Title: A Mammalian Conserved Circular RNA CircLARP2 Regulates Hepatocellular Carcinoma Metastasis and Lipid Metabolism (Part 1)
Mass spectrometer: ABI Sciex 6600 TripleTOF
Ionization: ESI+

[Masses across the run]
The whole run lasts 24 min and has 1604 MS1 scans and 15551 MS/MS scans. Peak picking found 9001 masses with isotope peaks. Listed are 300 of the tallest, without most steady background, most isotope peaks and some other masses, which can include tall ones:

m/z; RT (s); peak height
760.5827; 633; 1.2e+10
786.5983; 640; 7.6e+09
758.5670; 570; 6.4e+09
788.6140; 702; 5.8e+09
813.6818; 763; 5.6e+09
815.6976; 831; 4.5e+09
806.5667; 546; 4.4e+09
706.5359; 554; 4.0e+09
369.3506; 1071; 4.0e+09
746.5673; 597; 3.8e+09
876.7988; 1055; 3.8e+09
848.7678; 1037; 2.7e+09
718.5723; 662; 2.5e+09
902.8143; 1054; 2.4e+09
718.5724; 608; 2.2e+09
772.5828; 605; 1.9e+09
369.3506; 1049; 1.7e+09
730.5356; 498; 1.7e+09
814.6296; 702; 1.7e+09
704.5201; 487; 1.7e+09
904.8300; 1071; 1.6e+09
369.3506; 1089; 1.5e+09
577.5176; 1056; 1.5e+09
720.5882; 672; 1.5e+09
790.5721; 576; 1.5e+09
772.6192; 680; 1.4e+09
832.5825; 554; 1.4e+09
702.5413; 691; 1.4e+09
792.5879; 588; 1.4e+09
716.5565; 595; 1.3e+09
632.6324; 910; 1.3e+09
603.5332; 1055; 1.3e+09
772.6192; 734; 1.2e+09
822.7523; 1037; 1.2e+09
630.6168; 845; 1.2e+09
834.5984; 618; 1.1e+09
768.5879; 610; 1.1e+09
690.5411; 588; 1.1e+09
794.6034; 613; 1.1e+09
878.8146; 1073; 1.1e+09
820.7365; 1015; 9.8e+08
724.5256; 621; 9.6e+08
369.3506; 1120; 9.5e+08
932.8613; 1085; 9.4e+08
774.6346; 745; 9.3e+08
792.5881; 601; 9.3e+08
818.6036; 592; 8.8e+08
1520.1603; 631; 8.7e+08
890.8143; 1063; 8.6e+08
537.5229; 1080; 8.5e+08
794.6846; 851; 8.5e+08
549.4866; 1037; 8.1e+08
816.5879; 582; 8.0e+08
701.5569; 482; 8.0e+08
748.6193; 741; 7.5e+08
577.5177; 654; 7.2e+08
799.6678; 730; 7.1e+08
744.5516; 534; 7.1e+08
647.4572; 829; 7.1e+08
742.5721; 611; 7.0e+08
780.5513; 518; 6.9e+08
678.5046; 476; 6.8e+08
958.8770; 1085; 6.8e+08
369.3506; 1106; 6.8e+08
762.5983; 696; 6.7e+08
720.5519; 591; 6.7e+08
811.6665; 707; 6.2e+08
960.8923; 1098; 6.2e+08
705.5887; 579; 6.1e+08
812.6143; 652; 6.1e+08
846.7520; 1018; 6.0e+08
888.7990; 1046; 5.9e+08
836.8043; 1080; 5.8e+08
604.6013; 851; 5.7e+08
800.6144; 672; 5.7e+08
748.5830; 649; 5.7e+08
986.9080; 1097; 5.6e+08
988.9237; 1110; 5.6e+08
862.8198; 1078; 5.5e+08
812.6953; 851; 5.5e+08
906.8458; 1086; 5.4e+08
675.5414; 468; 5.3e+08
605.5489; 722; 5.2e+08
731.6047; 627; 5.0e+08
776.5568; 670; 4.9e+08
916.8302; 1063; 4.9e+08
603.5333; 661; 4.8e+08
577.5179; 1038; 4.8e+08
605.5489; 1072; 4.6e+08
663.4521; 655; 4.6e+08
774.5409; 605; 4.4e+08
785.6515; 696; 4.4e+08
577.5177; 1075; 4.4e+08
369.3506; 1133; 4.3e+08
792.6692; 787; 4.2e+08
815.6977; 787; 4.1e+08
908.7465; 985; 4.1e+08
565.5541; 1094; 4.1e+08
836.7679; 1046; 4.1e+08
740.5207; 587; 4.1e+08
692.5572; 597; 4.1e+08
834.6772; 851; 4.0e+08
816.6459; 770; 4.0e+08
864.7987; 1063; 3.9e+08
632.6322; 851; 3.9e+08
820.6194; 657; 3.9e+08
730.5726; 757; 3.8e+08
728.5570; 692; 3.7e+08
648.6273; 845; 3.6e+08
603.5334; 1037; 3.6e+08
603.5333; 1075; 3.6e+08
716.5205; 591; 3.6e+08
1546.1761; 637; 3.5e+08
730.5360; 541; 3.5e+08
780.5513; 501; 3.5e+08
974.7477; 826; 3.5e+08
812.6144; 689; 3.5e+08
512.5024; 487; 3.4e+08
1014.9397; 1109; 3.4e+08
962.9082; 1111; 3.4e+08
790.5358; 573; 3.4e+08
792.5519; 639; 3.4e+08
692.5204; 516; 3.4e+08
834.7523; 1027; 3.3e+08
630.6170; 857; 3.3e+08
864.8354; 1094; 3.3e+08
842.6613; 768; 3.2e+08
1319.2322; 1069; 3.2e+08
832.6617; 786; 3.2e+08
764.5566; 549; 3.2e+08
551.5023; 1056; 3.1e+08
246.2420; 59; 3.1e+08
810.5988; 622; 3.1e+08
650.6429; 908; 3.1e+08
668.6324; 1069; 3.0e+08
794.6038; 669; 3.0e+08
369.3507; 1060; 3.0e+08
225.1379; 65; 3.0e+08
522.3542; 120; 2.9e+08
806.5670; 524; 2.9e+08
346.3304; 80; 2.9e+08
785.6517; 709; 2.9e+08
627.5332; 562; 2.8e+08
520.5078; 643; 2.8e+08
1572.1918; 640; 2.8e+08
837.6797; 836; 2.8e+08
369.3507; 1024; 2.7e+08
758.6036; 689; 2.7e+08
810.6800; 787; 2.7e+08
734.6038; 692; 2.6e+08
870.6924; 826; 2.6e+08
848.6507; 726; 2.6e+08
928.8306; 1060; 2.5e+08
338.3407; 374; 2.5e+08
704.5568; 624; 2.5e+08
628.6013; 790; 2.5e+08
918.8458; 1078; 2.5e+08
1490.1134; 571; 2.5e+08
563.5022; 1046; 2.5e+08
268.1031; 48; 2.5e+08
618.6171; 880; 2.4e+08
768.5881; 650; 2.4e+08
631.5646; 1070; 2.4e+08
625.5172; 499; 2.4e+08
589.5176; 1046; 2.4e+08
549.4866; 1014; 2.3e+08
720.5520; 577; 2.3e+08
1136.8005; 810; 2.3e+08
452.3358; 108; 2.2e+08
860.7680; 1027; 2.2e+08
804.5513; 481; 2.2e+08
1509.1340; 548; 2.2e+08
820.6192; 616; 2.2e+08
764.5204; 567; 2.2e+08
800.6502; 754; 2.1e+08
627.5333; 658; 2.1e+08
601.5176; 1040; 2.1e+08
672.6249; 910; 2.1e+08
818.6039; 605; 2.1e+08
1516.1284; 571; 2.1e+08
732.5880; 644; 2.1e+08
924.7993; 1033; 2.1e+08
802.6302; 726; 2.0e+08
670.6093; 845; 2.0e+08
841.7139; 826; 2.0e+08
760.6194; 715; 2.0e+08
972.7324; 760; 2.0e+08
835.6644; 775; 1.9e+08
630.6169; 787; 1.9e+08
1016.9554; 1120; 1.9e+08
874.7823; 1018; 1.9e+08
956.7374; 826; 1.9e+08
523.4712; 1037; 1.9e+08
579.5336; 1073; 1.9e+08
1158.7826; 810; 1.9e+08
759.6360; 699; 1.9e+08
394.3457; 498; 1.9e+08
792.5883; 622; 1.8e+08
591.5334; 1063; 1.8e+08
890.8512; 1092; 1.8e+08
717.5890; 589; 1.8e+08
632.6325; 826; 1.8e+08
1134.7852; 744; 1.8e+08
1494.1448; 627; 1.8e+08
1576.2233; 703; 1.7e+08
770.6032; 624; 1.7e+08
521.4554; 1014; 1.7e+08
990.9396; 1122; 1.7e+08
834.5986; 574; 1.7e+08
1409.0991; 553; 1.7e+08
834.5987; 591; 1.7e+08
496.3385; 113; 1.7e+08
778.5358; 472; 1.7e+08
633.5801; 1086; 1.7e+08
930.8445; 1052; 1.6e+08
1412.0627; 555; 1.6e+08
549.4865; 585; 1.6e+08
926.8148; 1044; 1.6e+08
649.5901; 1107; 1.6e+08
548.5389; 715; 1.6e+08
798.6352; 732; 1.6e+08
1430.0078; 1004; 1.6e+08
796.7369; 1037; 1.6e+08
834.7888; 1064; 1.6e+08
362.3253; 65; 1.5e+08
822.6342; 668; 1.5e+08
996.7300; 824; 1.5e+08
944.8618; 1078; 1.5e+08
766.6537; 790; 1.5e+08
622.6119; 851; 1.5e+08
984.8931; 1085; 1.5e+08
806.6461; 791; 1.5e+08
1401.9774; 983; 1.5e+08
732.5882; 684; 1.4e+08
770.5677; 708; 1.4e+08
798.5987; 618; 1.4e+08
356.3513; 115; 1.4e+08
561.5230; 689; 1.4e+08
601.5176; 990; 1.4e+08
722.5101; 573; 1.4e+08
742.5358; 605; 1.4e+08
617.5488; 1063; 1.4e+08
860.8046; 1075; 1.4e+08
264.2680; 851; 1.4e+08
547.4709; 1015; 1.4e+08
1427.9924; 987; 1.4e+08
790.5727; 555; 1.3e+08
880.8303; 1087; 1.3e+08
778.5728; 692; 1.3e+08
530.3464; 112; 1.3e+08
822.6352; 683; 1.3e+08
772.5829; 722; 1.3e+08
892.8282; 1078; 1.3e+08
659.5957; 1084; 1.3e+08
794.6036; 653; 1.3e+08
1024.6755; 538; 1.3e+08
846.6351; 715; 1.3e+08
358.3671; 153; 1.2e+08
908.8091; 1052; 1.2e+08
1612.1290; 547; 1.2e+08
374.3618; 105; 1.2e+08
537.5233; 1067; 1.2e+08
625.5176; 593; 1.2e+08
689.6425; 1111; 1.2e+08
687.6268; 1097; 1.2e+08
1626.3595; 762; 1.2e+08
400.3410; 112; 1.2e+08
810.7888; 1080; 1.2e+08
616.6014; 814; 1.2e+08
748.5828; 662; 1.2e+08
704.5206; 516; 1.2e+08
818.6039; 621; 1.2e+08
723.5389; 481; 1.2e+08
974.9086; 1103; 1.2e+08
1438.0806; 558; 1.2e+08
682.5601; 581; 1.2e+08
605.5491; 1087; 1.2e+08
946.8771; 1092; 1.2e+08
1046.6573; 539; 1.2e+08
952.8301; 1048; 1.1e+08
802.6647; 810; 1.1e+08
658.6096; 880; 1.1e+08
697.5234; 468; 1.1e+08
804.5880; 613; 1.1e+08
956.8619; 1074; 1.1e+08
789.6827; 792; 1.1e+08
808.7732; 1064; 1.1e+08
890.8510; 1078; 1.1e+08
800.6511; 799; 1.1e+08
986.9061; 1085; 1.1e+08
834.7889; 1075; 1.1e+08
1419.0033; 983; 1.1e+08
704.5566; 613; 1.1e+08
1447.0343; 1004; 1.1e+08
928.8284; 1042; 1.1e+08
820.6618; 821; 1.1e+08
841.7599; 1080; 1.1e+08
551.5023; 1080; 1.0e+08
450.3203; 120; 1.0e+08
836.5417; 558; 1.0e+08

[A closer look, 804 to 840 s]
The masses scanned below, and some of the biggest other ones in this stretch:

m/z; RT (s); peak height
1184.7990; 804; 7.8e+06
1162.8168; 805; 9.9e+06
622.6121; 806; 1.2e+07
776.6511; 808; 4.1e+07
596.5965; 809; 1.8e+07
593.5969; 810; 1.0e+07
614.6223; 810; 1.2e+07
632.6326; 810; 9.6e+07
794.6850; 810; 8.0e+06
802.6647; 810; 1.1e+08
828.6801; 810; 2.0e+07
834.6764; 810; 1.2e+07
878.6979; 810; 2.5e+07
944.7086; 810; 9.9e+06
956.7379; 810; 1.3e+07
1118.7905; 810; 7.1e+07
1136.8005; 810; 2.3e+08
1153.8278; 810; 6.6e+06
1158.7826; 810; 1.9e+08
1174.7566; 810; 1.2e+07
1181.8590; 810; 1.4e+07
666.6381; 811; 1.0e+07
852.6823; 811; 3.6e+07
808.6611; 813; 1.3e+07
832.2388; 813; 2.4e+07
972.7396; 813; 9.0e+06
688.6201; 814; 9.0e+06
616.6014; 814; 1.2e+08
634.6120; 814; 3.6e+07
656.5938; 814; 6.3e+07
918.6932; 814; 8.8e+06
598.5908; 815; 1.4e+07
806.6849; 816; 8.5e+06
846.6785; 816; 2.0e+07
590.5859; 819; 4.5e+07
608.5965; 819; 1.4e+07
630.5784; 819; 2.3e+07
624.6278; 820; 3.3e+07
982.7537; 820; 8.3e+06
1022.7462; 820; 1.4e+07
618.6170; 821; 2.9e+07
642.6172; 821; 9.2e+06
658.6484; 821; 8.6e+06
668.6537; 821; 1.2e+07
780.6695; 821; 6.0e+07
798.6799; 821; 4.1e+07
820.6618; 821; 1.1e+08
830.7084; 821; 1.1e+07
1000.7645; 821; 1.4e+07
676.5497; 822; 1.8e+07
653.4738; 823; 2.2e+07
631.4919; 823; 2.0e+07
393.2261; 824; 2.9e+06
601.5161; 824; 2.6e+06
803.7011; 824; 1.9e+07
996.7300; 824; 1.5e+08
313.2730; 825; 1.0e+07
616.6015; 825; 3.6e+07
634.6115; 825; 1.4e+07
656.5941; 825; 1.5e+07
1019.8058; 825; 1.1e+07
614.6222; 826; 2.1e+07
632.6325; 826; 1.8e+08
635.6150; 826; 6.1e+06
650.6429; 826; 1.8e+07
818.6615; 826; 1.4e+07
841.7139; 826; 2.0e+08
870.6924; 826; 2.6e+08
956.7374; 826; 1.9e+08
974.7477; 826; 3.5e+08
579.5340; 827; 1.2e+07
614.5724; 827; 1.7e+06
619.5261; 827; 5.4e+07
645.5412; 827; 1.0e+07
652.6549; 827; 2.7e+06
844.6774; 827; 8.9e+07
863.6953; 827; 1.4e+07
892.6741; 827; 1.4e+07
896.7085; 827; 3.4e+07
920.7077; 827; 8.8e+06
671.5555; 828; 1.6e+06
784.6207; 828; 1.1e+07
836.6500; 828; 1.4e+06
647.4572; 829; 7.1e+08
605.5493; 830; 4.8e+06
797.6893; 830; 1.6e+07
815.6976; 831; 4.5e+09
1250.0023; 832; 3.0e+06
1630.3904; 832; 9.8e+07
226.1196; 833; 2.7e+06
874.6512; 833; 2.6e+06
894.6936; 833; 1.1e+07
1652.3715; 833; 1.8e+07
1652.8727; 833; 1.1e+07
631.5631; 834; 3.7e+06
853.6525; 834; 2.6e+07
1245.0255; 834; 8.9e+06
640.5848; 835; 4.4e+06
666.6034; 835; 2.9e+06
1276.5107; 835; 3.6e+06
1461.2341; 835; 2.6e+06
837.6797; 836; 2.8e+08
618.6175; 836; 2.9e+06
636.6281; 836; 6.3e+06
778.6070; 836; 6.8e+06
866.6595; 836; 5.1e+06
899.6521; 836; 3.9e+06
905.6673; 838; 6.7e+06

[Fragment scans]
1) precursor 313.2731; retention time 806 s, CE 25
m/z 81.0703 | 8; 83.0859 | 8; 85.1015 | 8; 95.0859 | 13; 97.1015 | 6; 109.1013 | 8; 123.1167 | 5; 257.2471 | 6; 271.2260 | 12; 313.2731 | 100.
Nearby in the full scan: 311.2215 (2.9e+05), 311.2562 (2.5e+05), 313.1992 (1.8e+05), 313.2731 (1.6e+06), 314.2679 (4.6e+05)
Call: Probably MG 16:0, C19H38O4, as [M+H-H2O]+.
Peak formulas, by exact mass:
- 81.0703 C6H9+
- 83.0859 C6H11+
- 85.1015 C6H13+
- 95.0859 C7H11+
- 97.1015 C7H13+
- 109.1013 C8H13+
- 123.1167 C9H15+
- 257.2471 C16H33O2+
- 313.2731 C19H37O3+ precursor

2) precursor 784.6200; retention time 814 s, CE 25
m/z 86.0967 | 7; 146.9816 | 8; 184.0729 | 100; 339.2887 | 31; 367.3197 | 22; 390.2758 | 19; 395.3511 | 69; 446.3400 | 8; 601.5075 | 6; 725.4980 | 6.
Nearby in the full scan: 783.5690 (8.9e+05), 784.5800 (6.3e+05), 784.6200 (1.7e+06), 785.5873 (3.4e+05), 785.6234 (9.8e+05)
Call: Lipid PE O-40:3 (C45H86NO7P, [M+H]+); chains and positions are not fixed.
Peak formulas, by exact mass:
- 86.0967 C5H12N+
- 184.0729 C5H15NO4P+
- 339.2887 C21H39O3+
- 390.2758 C20H41NO4P+
- 395.3511 C25H47O3+
- 446.3400 C24H49NO4P+

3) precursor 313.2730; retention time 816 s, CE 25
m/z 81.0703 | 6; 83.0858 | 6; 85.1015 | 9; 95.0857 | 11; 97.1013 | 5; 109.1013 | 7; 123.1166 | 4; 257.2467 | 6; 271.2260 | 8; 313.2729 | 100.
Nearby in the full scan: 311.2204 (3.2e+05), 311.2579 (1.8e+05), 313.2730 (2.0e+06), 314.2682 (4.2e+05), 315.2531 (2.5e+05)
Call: The ion is C19H37O3+. May be an in-source fragment.
Peak formulas, by exact mass:
- 81.0703 C6H9+
- 83.0858 C6H11+
- 85.1015 C6H13+
- 95.0857 C7H11+
- 97.1013 C7H13+
- 109.1013 C8H13+
- 123.1166 C9H15+
- 257.2467 C16H33O2+
- 271.2260 C16H31O3+
- 313.2729 C19H37O3+ precursor

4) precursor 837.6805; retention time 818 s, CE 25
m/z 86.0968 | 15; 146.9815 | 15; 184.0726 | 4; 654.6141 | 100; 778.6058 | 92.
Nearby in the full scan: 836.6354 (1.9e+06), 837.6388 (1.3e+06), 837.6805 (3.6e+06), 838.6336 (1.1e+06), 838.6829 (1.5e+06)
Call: The ion is C47H95N2NaO6P+.

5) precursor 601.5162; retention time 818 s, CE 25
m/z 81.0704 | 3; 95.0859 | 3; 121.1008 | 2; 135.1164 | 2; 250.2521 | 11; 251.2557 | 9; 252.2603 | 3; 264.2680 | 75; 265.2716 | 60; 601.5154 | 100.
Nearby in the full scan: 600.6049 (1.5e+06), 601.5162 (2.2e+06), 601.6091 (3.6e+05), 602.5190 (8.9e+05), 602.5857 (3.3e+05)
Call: Best ion formula, uncertain: C37H70NaO4+. This ion alone may not settle the call. Much of the strong signal is not assigned to this ion.

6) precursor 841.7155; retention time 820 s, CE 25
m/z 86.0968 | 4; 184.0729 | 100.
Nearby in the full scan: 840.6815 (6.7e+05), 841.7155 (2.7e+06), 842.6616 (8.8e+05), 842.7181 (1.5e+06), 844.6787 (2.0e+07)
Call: Lipid SM 44:2;O2 (C49H97N2O6P, [M+H]+); chains and positions are not fixed.
Peak formulas, by exact mass:
- 184.0729 C5H15NO4P+

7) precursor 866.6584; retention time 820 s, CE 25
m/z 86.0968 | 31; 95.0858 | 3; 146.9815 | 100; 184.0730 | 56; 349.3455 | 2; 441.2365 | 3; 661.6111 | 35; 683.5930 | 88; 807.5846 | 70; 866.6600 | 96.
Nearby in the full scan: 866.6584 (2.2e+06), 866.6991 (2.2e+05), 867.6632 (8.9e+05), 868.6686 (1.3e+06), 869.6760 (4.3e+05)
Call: Probably PC 40:1, C48H94NO8P, as [M+Na]+. This ion alone may not settle the call.
Peak formulas, by exact mass:
- 86.0968 C5H12N+
- 146.9815 C2H5NaO4P+
- 661.6111 C41H82NaO4+
- 866.6600 C48H94NNaO8P+ precursor

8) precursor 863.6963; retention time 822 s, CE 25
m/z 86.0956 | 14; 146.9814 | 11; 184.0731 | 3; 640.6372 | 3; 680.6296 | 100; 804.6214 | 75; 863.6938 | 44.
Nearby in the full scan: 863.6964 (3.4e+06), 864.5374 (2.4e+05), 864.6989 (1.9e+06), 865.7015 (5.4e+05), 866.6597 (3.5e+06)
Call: Elutes with scan 6, and together they fit one molecule, C49H97N2O6P, as [M+H]+ there and [M+Na]+ here. The ion is then C49H97N2NaO6P+.

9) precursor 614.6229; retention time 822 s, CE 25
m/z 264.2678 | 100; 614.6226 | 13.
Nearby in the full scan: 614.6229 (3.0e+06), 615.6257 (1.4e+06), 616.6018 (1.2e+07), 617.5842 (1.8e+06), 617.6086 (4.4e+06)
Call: Probably Cer 42:1;O2, C42H83NO3, as [M+H-2H2O]+.
Peak formulas, by exact mass:
- 264.2678 C18H34N+
- 614.6226 C42H80NO+ precursor

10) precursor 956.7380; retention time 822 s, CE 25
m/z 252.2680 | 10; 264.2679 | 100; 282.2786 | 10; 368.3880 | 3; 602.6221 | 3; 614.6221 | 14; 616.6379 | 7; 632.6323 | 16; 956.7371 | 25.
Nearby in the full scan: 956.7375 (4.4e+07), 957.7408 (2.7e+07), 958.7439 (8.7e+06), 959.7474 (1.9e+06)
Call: A weak lead: Hex2Cer 42:1;O2, C54H103NO13, [M+H-H2O]+.
Peak formulas, by exact mass:
- 252.2680 C17H34N+
- 264.2679 C18H34N+
- 282.2786 C18H36NO+
- 614.6221 C42H80NO+
- 616.6379 C42H82NO+
- 956.7371 C54H102NO12+ precursor

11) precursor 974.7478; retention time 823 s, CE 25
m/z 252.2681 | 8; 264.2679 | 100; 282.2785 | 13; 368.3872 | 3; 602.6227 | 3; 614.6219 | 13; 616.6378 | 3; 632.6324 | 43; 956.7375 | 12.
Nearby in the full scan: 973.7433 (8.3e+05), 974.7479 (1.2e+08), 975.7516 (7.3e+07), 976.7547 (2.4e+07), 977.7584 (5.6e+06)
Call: Comes out with scan 10, and together they fit one molecule, C54H103NO13, as [M+H-H2O]+ there and [M+H]+ here. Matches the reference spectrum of Hex2Cer 18:1;O2/24:0: C54H103NO13, ion [M+H]+. Compound class: dihexosylceramide.
Peak formulas, by exact mass:
- 252.2681 C17H34N+
- 264.2679 C18H34N+
- 282.2785 C18H36NO+
- 602.6227 C41H80NO+
- 614.6219 C42H80NO+
- 632.6324 C42H82NO2+

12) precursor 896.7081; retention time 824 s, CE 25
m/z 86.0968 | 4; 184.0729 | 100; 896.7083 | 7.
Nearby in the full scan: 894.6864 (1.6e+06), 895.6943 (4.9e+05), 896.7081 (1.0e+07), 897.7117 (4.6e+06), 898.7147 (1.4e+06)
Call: Probably PC 44:3, C52H98NO8P, as [M+H]+.
Peak formulas, by exact mass:
- 184.0729 C5H15NO4P+
- 896.7083 C52H99NO8P+ precursor

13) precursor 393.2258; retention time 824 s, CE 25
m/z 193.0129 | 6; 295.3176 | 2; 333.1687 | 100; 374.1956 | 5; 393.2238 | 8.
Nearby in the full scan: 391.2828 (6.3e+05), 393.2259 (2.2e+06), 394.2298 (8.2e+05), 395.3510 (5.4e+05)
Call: C22H33O6+; most likely C22H32O6 as [M+H]+. No structure assigned.

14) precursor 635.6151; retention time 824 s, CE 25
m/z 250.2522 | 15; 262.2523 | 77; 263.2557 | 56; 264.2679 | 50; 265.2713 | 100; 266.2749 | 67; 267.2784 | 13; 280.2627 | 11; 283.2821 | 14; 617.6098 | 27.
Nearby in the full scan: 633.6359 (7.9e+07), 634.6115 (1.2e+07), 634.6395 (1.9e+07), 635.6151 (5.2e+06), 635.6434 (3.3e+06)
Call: The ion is C41H80NO3+. The selected precursor is its M+1 isotope peak.

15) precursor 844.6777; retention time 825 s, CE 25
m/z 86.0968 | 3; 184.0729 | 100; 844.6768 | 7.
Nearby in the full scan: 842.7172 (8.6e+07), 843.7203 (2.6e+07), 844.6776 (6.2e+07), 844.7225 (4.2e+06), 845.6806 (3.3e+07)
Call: [M+H]+ of PC 40:1, C48H94NO8P (rule-based lipid annotation).
Peak formulas, by exact mass:
- 184.0729 C5H15NO4P+
- 844.6768 C48H95NO8P+ precursor

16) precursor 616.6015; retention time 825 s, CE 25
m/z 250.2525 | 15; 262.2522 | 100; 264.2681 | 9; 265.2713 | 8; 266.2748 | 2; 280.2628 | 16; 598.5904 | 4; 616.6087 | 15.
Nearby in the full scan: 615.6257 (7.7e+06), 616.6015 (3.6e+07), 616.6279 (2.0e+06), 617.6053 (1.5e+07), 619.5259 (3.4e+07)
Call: A weak lead: Cer 41:2;O2, C41H79NO3, [M+H-H2O]+.
Peak formulas, by exact mass:
- 250.2525 C17H32N+
- 262.2522 C18H32N+
- 264.2681 C18H34N+
- 280.2628 C18H34NO+
- 616.6087 C41H78NO2+ precursor

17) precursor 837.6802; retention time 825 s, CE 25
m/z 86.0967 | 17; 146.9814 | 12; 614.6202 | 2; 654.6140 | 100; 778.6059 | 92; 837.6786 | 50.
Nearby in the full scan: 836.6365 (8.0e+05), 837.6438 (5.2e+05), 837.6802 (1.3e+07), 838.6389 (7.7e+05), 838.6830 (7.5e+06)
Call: The ion is C47H95N2NaO6P+.

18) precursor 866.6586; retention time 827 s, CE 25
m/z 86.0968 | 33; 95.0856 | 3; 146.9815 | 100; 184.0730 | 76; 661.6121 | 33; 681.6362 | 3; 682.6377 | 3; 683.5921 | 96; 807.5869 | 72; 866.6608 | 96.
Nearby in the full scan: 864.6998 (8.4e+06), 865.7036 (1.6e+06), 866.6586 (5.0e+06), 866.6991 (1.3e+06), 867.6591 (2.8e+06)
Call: Lipid PC 40:1 (C48H94NO8P, [M+Na]+); chains and positions are not fixed. This ion alone may not settle the call.
Peak formulas, by exact mass:
- 86.0968 C5H12N+
- 146.9815 C2H5NaO4P+
- 807.5869 C45H85NaO8P+
- 866.6608 C48H94NNaO8P+ precursor

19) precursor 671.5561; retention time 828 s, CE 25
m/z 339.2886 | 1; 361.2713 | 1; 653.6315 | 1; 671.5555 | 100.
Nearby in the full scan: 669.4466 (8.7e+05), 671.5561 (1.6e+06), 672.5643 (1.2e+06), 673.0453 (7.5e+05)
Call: C41H76NaO5+; most likely C41H76O5 as [M+Na]+. No structure assigned. Likely class: Glycerolipids. A better scan would help confirm this.
Peak formulas, by exact mass:
- 339.2886 C21H39O3+
- 361.2713 C21H38NaO3+
- 671.5555 C41H76NaO5+ precursor

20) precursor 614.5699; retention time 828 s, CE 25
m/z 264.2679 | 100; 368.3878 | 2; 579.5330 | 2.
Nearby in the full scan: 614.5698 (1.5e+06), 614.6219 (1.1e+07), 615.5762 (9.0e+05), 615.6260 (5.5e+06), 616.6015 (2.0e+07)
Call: The ion is C37H76NO5+. Likely class: Glycerolipids.
Peak formulas, by exact mass:
- 264.2679 C18H34N+

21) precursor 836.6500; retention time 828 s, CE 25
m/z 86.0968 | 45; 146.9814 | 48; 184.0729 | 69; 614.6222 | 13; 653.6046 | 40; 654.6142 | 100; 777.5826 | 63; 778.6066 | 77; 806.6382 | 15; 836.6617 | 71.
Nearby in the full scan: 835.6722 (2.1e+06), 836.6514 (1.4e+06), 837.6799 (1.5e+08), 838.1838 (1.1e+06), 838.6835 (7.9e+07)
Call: Best ion formula, uncertain: C49H91NO7P+.

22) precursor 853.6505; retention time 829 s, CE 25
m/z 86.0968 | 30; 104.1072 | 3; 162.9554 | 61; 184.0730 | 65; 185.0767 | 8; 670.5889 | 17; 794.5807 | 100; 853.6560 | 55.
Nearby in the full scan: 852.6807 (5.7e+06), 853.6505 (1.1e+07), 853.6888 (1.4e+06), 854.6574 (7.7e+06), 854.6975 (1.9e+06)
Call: Appears at about the same time as scan 4, and together they fit one molecule, C47H95N2O6P, as [M+Na]+ there and [M+K]+ here. From this scan alone: Mass differences fit C3H9N to 794.5807. Small ions: 86.0968 C5H12N+.

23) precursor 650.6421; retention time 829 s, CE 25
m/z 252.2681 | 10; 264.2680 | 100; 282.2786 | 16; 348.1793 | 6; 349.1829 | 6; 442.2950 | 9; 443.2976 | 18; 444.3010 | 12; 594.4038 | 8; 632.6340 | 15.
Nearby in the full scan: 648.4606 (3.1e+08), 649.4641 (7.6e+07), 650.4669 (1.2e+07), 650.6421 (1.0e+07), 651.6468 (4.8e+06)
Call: C42H84NO3+; most likely C42H83NO3 as [M+H]+. No structure assigned. Likely class: Sphingolipids.
Peak formulas, by exact mass:
- 252.2681 C17H34N+
- 264.2680 C18H34N+
- 282.2786 C18H36NO+
- 632.6340 C42H82NO2+

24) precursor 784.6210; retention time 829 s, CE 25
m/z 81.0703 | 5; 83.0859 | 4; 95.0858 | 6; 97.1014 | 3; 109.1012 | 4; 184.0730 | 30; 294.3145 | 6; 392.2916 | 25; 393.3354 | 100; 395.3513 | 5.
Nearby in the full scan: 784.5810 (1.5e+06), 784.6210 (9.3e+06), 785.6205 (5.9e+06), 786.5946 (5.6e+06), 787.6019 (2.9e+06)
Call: The ion is C45H87NO7P+. Likely class: Glycerophospholipids.
Peak formulas, by exact mass:
- 81.0703 C6H9+
- 95.0858 C7H11+
- 184.0730 C5H15NO4P+
- 392.2916 C20H43NO4P+
- 393.3354 C25H45O3+
- 395.3513 C25H47O3+

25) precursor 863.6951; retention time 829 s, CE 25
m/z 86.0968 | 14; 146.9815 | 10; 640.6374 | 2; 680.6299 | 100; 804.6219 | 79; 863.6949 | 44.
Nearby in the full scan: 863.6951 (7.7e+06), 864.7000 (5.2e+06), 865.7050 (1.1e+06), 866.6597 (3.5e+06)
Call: Elutes with scan 6, and together they fit one molecule, C49H97N2O6P, as [M+H]+ there and [M+Na]+ here. The ion is then C49H97N2NaO6P+.
Peak formulas, by exact mass:
- 86.0968 C5H12N+
- 146.9815 C2H5NaO4P+
- 680.6299 C44H83NNaO2+
- 863.6949 C49H97N2NaO6P+ precursor

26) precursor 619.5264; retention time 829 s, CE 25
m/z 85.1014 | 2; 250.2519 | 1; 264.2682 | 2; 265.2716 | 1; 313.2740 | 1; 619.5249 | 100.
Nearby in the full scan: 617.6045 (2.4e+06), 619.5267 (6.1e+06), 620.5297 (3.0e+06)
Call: The ion is C37H72NaO5+. This ion alone may not settle the call.

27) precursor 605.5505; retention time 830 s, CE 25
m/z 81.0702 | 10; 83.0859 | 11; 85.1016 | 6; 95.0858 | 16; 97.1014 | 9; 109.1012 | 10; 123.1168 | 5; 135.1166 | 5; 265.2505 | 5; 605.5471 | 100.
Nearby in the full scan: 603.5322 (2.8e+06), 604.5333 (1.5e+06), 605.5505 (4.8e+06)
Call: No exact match. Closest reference: DG 34:1 ([M+H-H2O]+ 577.5190), shifted by +28.0313 (+C2H4). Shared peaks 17, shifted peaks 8. That gives C39H73O4+. The scaffold is a hypothesis.
Peak formulas, by exact mass:
- 81.0702 C6H9+
- 83.0859 C6H11+
- 85.1016 C6H13+
- 95.0858 C7H11+
- 97.1014 C7H13+
- 109.1012 C8H13+
- 123.1168 C9H15+
- 135.1166 C10H15+
- 605.5471 C39H73O4+ precursor

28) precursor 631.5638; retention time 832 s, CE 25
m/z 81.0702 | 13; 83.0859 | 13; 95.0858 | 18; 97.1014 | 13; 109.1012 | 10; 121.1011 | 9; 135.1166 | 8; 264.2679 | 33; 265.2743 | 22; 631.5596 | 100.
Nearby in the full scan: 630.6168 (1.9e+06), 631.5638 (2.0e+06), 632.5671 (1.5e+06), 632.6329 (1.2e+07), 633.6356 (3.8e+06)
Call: Small ions: 135.1166 C10H15+, 121.1011 C9H13+, 109.1012 C8H13+, 97.1014 C7H13+, 95.0858 C7H11+, 83.0859 C6H11+, 81.0702 C6H9+.

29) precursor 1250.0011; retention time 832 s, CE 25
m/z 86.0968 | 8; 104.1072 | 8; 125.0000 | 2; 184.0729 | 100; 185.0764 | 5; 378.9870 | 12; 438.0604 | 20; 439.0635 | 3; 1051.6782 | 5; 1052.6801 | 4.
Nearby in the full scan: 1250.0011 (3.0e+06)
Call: Small ions: 104.1072 C5H14NO+, 86.0968 C5H12N+.

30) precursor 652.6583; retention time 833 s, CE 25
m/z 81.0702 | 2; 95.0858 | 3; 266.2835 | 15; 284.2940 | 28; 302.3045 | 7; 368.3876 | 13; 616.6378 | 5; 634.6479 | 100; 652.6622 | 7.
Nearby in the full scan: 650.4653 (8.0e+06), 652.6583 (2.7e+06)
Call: The ion is C42H86NO3+.

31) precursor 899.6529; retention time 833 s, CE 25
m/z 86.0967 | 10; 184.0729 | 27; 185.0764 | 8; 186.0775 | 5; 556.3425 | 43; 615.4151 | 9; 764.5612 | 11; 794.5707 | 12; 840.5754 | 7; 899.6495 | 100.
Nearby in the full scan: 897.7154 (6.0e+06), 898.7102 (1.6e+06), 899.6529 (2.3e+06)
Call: Small ions: 86.0967 C5H12N+.

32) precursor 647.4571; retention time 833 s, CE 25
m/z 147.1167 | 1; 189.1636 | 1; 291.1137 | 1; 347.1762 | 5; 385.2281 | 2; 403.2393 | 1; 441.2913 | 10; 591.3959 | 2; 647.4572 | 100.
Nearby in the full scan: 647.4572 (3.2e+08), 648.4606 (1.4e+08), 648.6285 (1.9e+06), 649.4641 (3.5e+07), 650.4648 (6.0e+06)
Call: [M+H]+ of C42H63O3P; a weak lead is Irgafos 168, CC(C)(C)c1ccc(OP(Oc2ccc(C(C)(C)C)cc2C(C)(C)C)Oc2ccc(C(C)(C)C)cc2C(C)(C)C)c(C(C)(C)C)c1 or something close to it. Likely class: Benzene and substituted derivatives.
Structure candidates for C42H63O3P [M+H]+, most likely first:
- Irgafos 168, CC(C)(C)c1ccc(OP(Oc2ccc(C(C)(C)C)cc2C(C)(C)C)Oc2ccc(C(C)(C)C)cc2C(C)(C)C)c(C(C)(C)C)c1, p=0.31
- tris(3,5-ditert-butylphenyl) phosphite, CC(C)(C)c1cc(OP(Oc2cc(C(C)(C)C)cc(C(C)(C)C)c2)Oc2cc(C(C)(C)C)cc(C(C)(C)C)c2)cc(C(C)(C)C)c1, p=0.07
- something else, p=0.62
Peak formulas, by exact mass:
- 147.1167 C11H15+
- 189.1636 C14H21+
- 291.1137 C16H20O3P+
- 347.1762 C20H28O3P+
- 403.2393 C24H36O3P+
- 591.3959 C38H56O3P+
- 647.4572 C42H64O3P+ precursor

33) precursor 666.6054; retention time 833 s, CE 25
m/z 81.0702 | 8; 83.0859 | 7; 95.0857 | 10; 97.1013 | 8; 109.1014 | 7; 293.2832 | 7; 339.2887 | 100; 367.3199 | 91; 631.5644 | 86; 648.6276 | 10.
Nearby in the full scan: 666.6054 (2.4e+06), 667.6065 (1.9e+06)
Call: Small ions: 109.1014 C8H13+, 97.1013 C7H13+, 95.0857 C7H11+, 83.0859 C6H11+, 81.0702 C6H9+.

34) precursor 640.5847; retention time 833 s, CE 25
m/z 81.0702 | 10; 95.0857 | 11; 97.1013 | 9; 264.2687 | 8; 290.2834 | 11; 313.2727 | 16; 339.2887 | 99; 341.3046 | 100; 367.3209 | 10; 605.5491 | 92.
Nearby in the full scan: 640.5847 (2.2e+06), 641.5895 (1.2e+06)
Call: diacylglycerol; DG 18:0_18:1; C39H74O5; [M+NH4]+.
Peak formulas, by exact mass:
- 81.0702 C6H9+
- 95.0857 C7H11+
- 97.1013 C7H13+
- 264.2687 C18H34N+
- 339.2887 C21H39O3+
- 341.3046 C21H41O3+
- 367.3209 C23H43O3+
- 605.5491 C39H73O4+

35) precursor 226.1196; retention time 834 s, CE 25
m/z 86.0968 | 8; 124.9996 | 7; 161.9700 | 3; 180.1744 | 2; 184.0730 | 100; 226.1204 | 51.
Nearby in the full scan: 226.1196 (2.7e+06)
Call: Mass differences fit C3H6 to 184.0730. Small ions: 86.0968 C5H12N+. Formula candidates: C8H21NO4P+ 0.35.

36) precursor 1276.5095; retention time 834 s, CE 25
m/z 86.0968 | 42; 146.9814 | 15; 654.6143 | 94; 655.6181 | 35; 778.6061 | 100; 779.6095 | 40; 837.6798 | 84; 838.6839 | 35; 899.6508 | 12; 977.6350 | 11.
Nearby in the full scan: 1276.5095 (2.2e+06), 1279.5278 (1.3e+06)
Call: Small ions: 86.0968 C5H12N+.

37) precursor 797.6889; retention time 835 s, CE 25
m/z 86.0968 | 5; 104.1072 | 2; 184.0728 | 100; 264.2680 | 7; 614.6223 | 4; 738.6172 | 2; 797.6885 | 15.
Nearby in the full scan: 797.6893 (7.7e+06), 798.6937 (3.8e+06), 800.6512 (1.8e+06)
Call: Best ion formula, uncertain: C47H94N2O5P+. This ion alone may not settle the call.
Peak formulas, by exact mass:
- 86.0968 C5H12N+
- 184.0728 C5H15NO4P+
- 264.2680 C18H34N+
- 614.6223 C42H80NO+
- 797.6885 C47H94N2O5P+ precursor

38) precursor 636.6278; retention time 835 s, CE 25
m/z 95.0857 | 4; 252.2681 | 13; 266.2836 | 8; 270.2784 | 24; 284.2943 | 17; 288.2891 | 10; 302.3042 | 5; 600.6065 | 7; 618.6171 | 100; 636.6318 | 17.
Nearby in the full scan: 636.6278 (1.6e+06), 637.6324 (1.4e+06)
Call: A weak lead: Cer 41:1;O2, C41H81NO3, [M+H]+.
Peak formulas, by exact mass:
- 252.2681 C17H34N+
- 266.2836 C18H36N+
- 270.2784 C17H36NO+
- 284.2943 C18H38NO+
- 288.2891 C17H38NO2+
- 600.6065 C41H78NO+
- 618.6171 C41H80NO2+
- 636.6318 C41H82NO3+ precursor

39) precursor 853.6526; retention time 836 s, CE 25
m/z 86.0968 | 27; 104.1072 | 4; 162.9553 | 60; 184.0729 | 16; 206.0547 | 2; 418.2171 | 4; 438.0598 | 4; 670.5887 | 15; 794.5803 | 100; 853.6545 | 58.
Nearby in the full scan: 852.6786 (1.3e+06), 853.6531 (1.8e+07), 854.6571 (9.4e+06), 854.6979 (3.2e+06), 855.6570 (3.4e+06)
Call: This mass peaks at the same time as that of scan 4, and the two masses fit one molecule, C47H95N2O6P, as [M+Na]+ there and [M+K]+ here. That would make the ion C47H95KN2O6P+.
Peak formulas, by exact mass:
- 86.0968 C5H12N+
- 104.1072 C5H14NO+
- 162.9553 C2H5KO4P+
- 853.6545 C47H95KN2O6P+ precursor

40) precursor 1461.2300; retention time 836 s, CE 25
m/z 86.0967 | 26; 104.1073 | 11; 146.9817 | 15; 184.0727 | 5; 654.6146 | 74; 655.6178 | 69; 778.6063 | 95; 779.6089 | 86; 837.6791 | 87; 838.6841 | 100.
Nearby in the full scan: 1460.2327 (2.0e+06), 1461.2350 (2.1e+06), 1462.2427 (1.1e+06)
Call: Small ions: 104.1073 C5H14NO+, 86.0967 C5H12N+.

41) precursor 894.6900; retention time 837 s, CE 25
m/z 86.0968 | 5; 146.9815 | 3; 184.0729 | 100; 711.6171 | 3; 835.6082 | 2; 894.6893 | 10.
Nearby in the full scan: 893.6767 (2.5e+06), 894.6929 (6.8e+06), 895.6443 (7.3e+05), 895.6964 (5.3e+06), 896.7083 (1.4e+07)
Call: Probably PC 44:4, C52H96NO8P, as [M+H]+.
Peak formulas, by exact mass:
- 86.0968 C5H12N+
- 184.0729 C5H15NO4P+
- 894.6893 C52H97NO8P+ precursor

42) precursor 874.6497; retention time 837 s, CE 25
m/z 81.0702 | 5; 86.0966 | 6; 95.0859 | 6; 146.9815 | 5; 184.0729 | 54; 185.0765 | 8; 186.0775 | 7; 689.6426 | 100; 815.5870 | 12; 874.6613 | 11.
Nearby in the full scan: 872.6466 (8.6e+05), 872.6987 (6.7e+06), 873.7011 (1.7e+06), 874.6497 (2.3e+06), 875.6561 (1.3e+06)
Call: C48H93NO10P+; most likely C48H92NO10P as [M+H]+. No structure assigned. Likely class: Glycerophospholipids.
Peak formulas, by exact mass:
- 81.0702 C6H9+
- 86.0966 C5H12N+
- 95.0859 C7H11+
- 184.0729 C5H15NO4P+
- 689.6426 C45H85O4+
- 874.6613 C48H93NO10P+ precursor

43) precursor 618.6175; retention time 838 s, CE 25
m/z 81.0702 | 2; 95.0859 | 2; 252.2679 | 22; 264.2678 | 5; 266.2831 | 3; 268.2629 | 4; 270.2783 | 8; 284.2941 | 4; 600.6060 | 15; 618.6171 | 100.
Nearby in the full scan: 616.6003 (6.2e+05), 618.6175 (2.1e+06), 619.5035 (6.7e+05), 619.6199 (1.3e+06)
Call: Comes out with scan 38, and the two masses fit one molecule, C41H81NO3, as [M+H]+ there and [M+H-H2O]+ here. So this ion is probably C41H80NO2+.
Peak formulas, by exact mass:
- 81.0702 C6H9+
- 95.0859 C7H11+
- 252.2679 C17H34N+
- 268.2629 C17H34NO+
- 284.2941 C18H38NO+
- 618.6171 C41H80NO2+ precursor

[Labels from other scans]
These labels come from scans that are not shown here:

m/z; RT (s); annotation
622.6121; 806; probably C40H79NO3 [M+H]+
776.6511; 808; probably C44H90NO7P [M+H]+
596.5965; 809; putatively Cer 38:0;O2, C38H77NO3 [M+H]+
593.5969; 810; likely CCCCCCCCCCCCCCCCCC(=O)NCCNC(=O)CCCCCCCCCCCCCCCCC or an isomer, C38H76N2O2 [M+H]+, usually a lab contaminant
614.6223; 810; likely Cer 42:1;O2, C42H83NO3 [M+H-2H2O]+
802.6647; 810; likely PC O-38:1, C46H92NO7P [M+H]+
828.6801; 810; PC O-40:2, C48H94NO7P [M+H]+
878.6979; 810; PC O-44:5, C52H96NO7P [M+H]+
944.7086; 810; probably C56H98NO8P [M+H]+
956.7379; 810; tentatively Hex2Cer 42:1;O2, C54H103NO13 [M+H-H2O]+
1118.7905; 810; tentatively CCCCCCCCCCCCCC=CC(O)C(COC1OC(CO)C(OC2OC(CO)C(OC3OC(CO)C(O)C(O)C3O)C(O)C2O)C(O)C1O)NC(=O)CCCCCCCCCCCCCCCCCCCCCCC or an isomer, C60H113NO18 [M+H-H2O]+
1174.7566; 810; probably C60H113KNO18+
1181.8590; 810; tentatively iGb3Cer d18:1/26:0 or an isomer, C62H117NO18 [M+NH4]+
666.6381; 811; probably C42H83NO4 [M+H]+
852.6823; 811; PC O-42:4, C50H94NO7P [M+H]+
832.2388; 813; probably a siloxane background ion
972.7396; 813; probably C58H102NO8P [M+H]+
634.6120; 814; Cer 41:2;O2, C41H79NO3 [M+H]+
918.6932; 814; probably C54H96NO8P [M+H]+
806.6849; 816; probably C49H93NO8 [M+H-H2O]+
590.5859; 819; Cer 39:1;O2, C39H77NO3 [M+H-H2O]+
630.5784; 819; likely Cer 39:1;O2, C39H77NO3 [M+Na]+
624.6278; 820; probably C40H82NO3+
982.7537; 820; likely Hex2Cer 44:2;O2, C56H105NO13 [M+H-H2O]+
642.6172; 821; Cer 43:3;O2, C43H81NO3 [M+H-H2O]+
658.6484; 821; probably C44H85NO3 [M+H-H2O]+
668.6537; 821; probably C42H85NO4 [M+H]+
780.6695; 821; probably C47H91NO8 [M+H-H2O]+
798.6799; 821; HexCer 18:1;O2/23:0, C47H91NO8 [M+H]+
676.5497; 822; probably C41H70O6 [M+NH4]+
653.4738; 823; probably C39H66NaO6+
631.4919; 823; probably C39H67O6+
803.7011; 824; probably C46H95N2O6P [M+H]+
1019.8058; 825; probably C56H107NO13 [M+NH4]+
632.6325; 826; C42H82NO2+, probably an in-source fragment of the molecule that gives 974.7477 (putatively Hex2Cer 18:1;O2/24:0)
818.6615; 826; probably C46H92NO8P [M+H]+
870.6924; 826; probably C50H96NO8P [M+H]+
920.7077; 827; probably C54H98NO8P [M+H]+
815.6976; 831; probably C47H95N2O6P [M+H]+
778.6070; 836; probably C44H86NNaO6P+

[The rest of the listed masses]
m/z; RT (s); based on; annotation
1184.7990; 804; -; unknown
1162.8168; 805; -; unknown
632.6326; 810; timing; probably [M+H-H2O]+ of the molecule that gives 614.6223 (likely Cer 42:1;O2)
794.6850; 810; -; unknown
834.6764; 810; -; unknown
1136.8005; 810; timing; probably [M+H]+ of the molecule that gives 1118.7905 (C60H113NO18)
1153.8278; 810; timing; probably [M+NH4]+ of the molecule that gives 1118.7905 (C60H113NO18)
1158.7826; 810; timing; probably [M+Na]+ of the molecule that gives 1118.7905 (C60H113NO18)
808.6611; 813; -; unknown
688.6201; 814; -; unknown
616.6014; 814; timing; probably [M+H-H2O]+ of the molecule that gives 634.6120 (Cer 41:2;O2)
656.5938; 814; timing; probably [M+Na]+ of the molecule that gives 634.6120 (Cer 41:2;O2)
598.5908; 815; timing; probably [M+H-2H2O]+ of the molecule that gives 634.6120 (Cer 41:2;O2)
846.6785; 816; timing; probably [M+Na]+ of the molecule that gives 806.6849 (C49H93NO8)
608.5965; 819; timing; probably [M+H]+ of the molecule that gives 630.5784 (likely Cer 39:1;O2)
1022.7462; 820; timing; probably [M+Na]+ of the molecule that gives 982.7537 (likely Hex2Cer 44:2;O2)
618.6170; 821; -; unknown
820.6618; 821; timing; probably [M+Na]+ of the molecule that gives 798.6799 (HexCer 18:1;O2/23:0)
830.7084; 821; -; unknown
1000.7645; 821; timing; probably [M+H]+ of the molecule that gives 982.7537 (likely Hex2Cer 44:2;O2)
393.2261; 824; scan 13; probably C22H32O6 [M+H]+
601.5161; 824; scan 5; tentatively C37H70NaO4+ (the spectrum may be mixed)
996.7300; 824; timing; probably [M+Na]+ of the molecule that gives 974.7477 (putatively Hex2Cer 18:1;O2/24:0)
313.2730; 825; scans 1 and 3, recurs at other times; likely MG 16:0, C19H38O4 [M+H-H2O]+ (perhaps background, or a peak's tail)
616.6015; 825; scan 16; tentatively Cer 41:2;O2, C41H79NO3 [M+H-H2O]+
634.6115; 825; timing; probably [M+H]+ of the molecule that gives 616.6015 (tentatively Cer 41:2;O2)
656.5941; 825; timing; probably [M+Na]+ of the molecule that gives 616.6015 (tentatively Cer 41:2;O2)
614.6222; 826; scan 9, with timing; likely Cer 42:1;O2, C42H83NO3 [M+H-2H2O]+, though it may just be an in-source fragment of the molecule that gives 974.7477 (putatively Hex2Cer 18:1;O2/24:0)
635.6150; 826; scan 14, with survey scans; probably an isotope peak of 634.6115
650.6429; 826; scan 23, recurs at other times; probably C42H83NO3 [M+H]+ (perhaps background, or a peak's tail)
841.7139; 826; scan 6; SM 44:2;O2, C49H97N2O6P [M+H]+
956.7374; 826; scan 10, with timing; probably [M+H-H2O]+ of the molecule that gives 974.7477 (putatively Hex2Cer 18:1;O2/24:0)
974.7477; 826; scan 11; putatively Hex2Cer 18:1;O2/24:0, C54H103NO13 [M+H]+
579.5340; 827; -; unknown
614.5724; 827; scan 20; C37H76NO5+
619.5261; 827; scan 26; probably C37H72NaO5+
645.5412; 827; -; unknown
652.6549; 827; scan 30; probably C42H86NO3+
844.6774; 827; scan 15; PC 40:1, C48H94NO8P [M+H]+
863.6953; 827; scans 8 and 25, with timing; probably [M+Na]+ of the molecule that gives 841.7139 (SM 44:2;O2)
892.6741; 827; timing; probably [M+Na]+ of the molecule that gives 870.6924 (C50H96NO8P)
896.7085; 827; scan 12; likely PC 44:3, C52H98NO8P [M+H]+
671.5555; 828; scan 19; probably C41H76O5 [M+Na]+
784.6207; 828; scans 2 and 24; PE O-40:3, C45H86NO7P [M+H]+
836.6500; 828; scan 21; tentatively C49H91NO7P+
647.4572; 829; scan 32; tentatively Irgafos 168 or an isomer, C42H63O3P [M+H]+, usually a lab contaminant
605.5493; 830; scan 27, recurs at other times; C39H73O4+ (perhaps background, or a peak's tail)
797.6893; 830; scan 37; tentatively C47H94N2O5P+
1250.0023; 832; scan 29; unknown
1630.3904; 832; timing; probably [2M+H]+ of the molecule that gives 815.6976 (C47H95N2O6P)
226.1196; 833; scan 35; unknown
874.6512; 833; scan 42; probably C48H92NO10P [M+H]+
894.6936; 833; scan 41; likely PC 44:4, C52H96NO8P [M+H]+
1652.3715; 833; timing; probably [2M+Na]+ of the molecule that gives 815.6976 (C47H95N2O6P)
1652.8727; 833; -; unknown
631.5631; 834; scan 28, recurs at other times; unknown (perhaps background, or a peak's tail)
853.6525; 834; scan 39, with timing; probably [M+K]+ of the molecule that gives 815.6976 (C47H95N2O6P)
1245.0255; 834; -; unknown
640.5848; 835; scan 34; DG 18:0_18:1, C39H74O5 [M+NH4]+
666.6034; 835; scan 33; unknown
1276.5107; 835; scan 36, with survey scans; probably an isotope peak of 1276.0111
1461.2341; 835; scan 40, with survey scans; probably an isotope peak of 1460.2316
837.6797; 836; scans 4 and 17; probably C47H95N2NaO6P+
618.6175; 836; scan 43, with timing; probably [M+H-H2O]+ of the molecule that gives 636.6281 (tentatively Cer 41:1;O2)
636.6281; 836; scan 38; tentatively Cer 41:1;O2, C41H81NO3 [M+H]+
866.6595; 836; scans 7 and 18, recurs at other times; likely PC 40:1, C48H94NO8P [M+Na]+ (perhaps background, or a peak's tail)
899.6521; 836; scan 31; unknown
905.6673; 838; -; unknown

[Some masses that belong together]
- At 810 s, 2 masses probably come from one molecule, likely Cer 42:1;O2 (C42H83NO3): 614.6223 [M+H-2H2O]+ and 632.6326 [M+H-H2O]+.
- At 810 s, 4 masses probably come from one molecule, tentatively CCCCCCCCCCCCCC=CC(O)C(COC1OC(CO)C(OC2OC(CO)C(OC3OC(CO)C(O)C(O)C3O)C(O)C2O)C(O)C1O)NC(=O)CCCCCCCCCCCCCCCCCCCCCCC or an isomer (C60H113NO18): 1118.7905 [M+H-H2O]+, 1136.8005 [M+H]+, 1158.7826 [M+Na]+ and 1153.8278 [M+NH4]+.
- At 814 s, 4 masses probably come from one molecule, Cer 41:2;O2 (C41H79NO3): 634.6120 [M+H]+, 656.5938 [M+Na]+, 616.6014 [M+H-H2O]+ and 598.5908 [M+H-2H2O]+.
- At 816 s, 2 masses probably come from one molecule, C49H93NO8: 806.6849 [M+H-H2O]+ and 846.6785 [M+Na]+.
- At 819 s, 2 masses probably come from one molecule, likely Cer 39:1;O2 (C39H77NO3): 630.5784 [M+Na]+ and 608.5965 [M+H]+.
- At 820 s, 3 masses probably come from one molecule, likely Hex2Cer 44:2;O2 (C56H105NO13): 982.7537 [M+H-H2O]+, 1000.7645 [M+H]+ and 1022.7462 [M+Na]+.
- At 821 s, 2 masses probably come from one molecule, HexCer 18:1;O2/23:0 (C47H91NO8): 798.6799 [M+H]+ and 820.6618 [M+Na]+.
- At 825 s, 3 masses probably come from one molecule, tentatively Cer 41:2;O2 (C41H79NO3): 616.6015 [M+H-H2O]+, 634.6115 [M+H]+ and 656.5941 [M+Na]+.
- At 826 s, 4 masses probably come from one molecule, putatively Hex2Cer 18:1;O2/24:0 (C54H103NO13): 974.7477 [M+H]+, 996.7300 [M+Na]+, 956.7374 [M+H-H2O]+ and 632.6325 fragment.
- At 826 s, 2 masses probably come from one molecule, SM 44:2;O2 (C49H97N2O6P): 841.7139 [M+H]+ and 863.6953 [M+Na]+.
- At 826 s, 2 masses probably come from one molecule, C50H96NO8P: 870.6924 [M+H]+ and 892.6741 [M+Na]+.
- At 831 s, 4 masses probably come from one molecule, C47H95N2O6P: 815.6976 [M+H]+, 853.6525 [M+K]+, 1630.3904 [2M+H]+ and 1652.3715 [2M+Na]+.
- At 836 s, 2 masses probably come from one molecule, tentatively Cer 41:1;O2 (C41H81NO3): 636.6281 [M+H]+ and 618.6175 [M+H-H2O]+.